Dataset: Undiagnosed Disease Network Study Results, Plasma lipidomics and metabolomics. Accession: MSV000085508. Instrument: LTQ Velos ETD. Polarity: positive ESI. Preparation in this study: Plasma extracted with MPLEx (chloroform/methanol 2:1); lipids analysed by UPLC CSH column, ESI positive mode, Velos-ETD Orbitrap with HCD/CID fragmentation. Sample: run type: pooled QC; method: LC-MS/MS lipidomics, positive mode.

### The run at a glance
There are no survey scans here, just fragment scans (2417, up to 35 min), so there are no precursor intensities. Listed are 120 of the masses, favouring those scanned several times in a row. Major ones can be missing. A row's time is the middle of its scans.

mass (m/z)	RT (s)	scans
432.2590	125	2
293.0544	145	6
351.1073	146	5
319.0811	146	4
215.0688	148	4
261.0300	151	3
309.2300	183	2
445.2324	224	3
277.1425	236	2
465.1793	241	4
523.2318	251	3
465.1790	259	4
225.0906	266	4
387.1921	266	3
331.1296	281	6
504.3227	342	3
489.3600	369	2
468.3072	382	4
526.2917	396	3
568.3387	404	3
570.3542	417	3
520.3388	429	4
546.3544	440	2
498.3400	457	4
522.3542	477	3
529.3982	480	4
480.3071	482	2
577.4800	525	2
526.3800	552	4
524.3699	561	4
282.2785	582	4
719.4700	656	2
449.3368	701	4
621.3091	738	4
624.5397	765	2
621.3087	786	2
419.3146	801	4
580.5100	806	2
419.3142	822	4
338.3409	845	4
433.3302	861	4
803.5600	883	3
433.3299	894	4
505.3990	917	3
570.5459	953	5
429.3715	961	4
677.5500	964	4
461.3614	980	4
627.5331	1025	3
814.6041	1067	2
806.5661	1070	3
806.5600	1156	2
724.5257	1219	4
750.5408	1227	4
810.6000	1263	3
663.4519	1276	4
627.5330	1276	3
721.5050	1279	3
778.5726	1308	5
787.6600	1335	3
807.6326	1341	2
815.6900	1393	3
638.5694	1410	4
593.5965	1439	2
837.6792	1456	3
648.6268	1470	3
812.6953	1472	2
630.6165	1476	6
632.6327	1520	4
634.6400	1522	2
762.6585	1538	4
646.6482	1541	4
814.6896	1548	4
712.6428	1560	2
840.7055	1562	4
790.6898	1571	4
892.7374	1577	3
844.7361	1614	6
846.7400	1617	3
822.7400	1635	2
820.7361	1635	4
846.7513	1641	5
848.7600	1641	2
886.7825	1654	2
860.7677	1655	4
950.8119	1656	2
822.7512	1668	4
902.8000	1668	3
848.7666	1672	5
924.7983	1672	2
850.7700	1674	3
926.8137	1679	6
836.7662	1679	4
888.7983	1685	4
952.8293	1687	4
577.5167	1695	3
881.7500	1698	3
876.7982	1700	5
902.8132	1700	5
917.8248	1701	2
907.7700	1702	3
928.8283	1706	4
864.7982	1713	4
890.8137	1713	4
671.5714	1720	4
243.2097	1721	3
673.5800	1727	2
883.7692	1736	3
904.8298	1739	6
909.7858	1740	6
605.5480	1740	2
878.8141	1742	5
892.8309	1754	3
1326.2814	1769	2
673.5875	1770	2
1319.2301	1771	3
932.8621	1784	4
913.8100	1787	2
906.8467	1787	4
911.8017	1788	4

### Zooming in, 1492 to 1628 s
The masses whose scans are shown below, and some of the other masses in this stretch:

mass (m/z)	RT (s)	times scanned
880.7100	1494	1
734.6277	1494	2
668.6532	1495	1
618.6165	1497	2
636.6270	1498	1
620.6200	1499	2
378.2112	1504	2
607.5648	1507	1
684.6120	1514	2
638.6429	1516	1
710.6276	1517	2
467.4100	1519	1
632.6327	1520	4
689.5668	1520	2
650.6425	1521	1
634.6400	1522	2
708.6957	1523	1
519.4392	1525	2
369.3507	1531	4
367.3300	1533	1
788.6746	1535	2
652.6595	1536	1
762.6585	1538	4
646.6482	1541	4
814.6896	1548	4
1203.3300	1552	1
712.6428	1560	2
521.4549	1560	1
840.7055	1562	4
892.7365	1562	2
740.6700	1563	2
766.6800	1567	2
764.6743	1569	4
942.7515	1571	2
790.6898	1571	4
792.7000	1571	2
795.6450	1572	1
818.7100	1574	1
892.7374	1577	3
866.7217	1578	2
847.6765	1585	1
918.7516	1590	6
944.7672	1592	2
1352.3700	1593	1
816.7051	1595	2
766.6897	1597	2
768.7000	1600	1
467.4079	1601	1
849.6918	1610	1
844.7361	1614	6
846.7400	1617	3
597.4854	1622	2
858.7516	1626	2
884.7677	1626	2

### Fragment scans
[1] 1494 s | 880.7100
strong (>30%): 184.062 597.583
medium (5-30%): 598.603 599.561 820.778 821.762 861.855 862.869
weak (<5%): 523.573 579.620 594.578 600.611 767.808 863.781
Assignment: Tentative composition C52H99NO7P+. A better scan would help confirm this.

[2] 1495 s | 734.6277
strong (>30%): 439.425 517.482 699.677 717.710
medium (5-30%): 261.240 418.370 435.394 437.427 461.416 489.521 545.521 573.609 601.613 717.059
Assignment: Tentative composition C45H84NO6+. A better scan would help confirm this.

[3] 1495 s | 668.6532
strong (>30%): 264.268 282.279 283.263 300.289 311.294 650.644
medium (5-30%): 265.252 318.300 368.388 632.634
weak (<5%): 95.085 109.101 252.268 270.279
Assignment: Probably Cer 42:0;O3, C42H85NO4, as [M+H]+. Estimated probability 0.75.
Assigned peaks: 252.268 C17H34N+; 264.268 C18H34N+; 265.252 C18H33O+; 282.279 C18H36NO+; 283.263 C18H35O2+; 300.289 C18H38NO2+; 311.294 C20H39O2+; 318.300 C18H40NO3+; 368.388 C24H50NO+; 632.634 C42H82NO2+; 650.644 C42H84NO3+

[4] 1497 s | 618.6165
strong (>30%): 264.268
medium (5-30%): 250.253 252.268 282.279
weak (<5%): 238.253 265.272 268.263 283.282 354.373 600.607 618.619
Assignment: Lipid: Cer 18:1;O2/23:0 (C41H81NO3, [M+H-H2O]+). Double-bond positions are not determined.
Assigned peaks: 250.253 C17H32N+; 252.268 C17H34N+; 264.268 C18H34N+; 282.279 C18H36NO+; 618.619 precursor

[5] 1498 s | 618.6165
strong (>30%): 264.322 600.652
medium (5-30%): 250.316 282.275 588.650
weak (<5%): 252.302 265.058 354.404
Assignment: Ion formula C41H80NO2+; adduct and structure open. A better scan would help confirm this. Some main peaks are unassigned, so the spectrum may be mixed.

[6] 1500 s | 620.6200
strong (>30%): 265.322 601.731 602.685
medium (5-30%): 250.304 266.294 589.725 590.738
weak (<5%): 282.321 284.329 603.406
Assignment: Reads as inorganic or metal-containing ion. Estimated probability 0.80.

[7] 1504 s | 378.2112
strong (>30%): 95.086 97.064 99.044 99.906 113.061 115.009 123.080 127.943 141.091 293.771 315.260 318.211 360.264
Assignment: Tentative composition C17H32NO8+. The call may need more than this one scan.

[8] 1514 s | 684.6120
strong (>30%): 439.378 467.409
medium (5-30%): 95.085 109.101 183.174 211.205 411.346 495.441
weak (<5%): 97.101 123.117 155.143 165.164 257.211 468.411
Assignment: triacylglycerol; TG 38:0; C41H78O6; [M+NH4]+.
Assigned peaks: 95.085 C7H11+; 109.101 C8H13+; 123.117 C9H15+; 183.174 C12H23O+; 211.205 C14H27O+; 411.346 C25H47O4+; 439.378 C27H51O4+; 467.409 C29H55O4+; 495.441 C31H59O4+

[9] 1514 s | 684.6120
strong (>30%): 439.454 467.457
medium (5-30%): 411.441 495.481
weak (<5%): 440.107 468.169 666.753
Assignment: Ion formula C41H82NO6+; adduct and structure open. A better scan would help confirm this.

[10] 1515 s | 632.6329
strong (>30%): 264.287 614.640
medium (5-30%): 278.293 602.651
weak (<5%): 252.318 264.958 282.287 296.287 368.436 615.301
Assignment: Tentative composition C42H82NO2+. A better scan would help confirm this. Some main peaks are unassigned, so the spectrum may be mixed.

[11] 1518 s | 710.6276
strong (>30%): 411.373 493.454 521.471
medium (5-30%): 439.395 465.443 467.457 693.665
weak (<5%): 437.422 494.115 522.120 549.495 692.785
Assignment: Ion formula C43H84NO6+; adduct and structure open. A better scan would help confirm this. Some main peaks are unassigned, so the spectrum may be mixed.

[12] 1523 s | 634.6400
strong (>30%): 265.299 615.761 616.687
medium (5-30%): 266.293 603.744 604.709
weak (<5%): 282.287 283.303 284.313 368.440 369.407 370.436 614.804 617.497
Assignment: Reads as inorganic or metal-containing ion. Estimated probability 0.80.

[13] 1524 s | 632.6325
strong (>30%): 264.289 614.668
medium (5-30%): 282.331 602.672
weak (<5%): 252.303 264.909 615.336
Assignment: Ion formula C42H82NO2+; adduct and structure open. A better scan would help confirm this. Some main peaks are unassigned, so the spectrum may be mixed.

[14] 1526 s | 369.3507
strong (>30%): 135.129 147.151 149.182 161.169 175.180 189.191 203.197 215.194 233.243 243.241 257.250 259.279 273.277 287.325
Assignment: Tentative composition C27H45+. A better scan would help confirm this. Some main peaks are unassigned, so the spectrum may be mixed.

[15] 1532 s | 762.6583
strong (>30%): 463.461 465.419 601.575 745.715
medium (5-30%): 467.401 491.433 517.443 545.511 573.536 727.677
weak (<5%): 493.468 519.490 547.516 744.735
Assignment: Tentative composition C47H88NO6+.

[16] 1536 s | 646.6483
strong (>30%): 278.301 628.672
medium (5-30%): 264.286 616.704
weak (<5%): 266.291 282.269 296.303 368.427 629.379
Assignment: Tentative composition C43H84NO2+. A better scan would help confirm this. Some main peaks are unassigned, so the spectrum may be mixed.

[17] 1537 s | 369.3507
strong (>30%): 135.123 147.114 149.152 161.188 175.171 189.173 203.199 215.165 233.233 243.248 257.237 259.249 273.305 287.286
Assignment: Ion formula C27H45+; adduct and structure open. A better scan would help confirm this. Some main peaks are unassigned, so the spectrum may be mixed.

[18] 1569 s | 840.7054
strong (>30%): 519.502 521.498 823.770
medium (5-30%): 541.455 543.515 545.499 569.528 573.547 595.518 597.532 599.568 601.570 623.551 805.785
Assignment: Tentative composition C53H94NO6+.

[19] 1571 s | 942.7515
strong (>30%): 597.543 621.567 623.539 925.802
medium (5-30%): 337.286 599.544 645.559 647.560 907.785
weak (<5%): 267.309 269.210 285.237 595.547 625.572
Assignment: Tentative composition C61H100NO6+. A better scan would help confirm this. Estimated probability 0.75.
Assigned peaks: 597.543 C37H73O5+; 623.539 C42H71O3+; 645.559 C45H73O2+; 647.560 C41H75O5+

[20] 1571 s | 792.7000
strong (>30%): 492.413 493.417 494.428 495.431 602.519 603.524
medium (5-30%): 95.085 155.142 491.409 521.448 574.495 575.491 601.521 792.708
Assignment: Low-mass fragments fit 95.085 C7H11+.

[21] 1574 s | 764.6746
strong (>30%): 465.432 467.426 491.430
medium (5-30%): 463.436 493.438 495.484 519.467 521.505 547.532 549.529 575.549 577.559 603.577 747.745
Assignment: Tentative composition C47H90NO6+. A better scan would help confirm this.

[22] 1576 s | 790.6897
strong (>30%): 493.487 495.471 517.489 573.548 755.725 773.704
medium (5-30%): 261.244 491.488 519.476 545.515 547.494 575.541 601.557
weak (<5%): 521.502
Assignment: Ion formula C49H92NO6+; adduct and structure open. A better scan would help confirm this.

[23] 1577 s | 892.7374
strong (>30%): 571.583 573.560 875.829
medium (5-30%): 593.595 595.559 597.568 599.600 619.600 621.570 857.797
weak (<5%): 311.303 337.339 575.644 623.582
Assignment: Tentative composition C57H98NO6+. A better scan would help confirm this.

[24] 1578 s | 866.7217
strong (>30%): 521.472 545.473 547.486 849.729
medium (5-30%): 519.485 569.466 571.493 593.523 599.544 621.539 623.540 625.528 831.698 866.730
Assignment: Tentative composition C55H96NO6+.

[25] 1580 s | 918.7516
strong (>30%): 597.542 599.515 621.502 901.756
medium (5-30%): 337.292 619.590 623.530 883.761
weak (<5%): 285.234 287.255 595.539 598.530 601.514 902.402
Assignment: Ion formula C59H100NO6+; adduct and structure open. A better scan would help confirm this.

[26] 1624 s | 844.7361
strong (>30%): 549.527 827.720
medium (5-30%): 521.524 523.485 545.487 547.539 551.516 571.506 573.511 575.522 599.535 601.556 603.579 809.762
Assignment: Tentative composition C53H98NO6+.

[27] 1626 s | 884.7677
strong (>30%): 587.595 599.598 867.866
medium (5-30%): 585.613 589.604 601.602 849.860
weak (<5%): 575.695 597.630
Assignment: Tentative composition C56H102NO6+. A better scan would help confirm this. Some main peaks are unassigned, so the spectrum may be mixed.

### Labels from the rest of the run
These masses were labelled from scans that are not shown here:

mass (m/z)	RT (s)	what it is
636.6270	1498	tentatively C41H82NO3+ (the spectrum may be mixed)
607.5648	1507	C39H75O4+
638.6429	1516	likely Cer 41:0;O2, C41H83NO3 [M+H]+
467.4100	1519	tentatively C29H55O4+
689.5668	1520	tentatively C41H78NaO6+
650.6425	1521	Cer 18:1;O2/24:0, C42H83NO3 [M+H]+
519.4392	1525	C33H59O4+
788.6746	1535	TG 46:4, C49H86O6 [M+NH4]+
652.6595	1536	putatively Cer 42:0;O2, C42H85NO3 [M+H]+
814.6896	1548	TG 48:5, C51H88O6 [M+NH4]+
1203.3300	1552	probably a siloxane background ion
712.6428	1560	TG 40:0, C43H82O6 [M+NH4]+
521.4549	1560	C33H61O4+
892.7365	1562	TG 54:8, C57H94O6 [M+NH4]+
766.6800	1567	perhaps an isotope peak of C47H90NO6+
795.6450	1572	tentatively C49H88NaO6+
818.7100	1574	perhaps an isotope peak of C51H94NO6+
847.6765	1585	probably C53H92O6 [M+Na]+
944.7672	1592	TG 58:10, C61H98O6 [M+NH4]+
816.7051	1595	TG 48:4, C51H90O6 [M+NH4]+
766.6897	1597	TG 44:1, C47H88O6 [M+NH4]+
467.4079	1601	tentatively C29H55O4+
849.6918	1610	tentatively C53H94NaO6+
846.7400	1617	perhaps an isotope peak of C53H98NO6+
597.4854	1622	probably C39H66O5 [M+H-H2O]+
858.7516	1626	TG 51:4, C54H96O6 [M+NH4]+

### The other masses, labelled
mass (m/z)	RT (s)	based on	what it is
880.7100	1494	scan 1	tentatively C52H99NO7P+
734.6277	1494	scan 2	tentatively C45H84NO6+
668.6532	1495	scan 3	likely Cer 42:0;O3, C42H85NO4 [M+H]+
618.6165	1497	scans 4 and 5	Cer 18:1;O2/23:0, C41H81NO3 [M+H-H2O]+
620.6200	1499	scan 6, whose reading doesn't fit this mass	not assigned
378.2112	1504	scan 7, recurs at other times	tentatively C17H32NO8+ (perhaps background, or a peak's tail)
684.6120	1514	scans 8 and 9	TG 38:0, C41H78O6 [M+NH4]+
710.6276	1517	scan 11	probably C43H84NO6+ (the spectrum may be mixed)
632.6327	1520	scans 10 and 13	tentatively C42H82NO2+ (the spectrum may be mixed)
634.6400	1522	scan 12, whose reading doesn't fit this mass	not assigned
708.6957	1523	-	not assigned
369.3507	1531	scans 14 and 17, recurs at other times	tentatively C27H45+ (the spectrum may be mixed) (perhaps background, or a peak's tail)
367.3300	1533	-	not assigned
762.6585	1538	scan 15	tentatively C47H88NO6+
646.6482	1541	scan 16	tentatively C43H84NO2+ (the spectrum may be mixed)
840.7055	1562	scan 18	tentatively C53H94NO6+
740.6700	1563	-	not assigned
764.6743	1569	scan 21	tentatively C47H90NO6+
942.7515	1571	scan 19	tentatively C61H100NO6+
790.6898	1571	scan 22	probably C49H92NO6+
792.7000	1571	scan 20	not assigned
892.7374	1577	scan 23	tentatively C57H98NO6+
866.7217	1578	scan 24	tentatively C55H96NO6+
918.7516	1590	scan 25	probably C59H100NO6+
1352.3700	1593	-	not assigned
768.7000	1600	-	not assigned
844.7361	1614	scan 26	tentatively C53H98NO6+
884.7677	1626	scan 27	tentatively C56H102NO6+ (the spectrum may be mixed)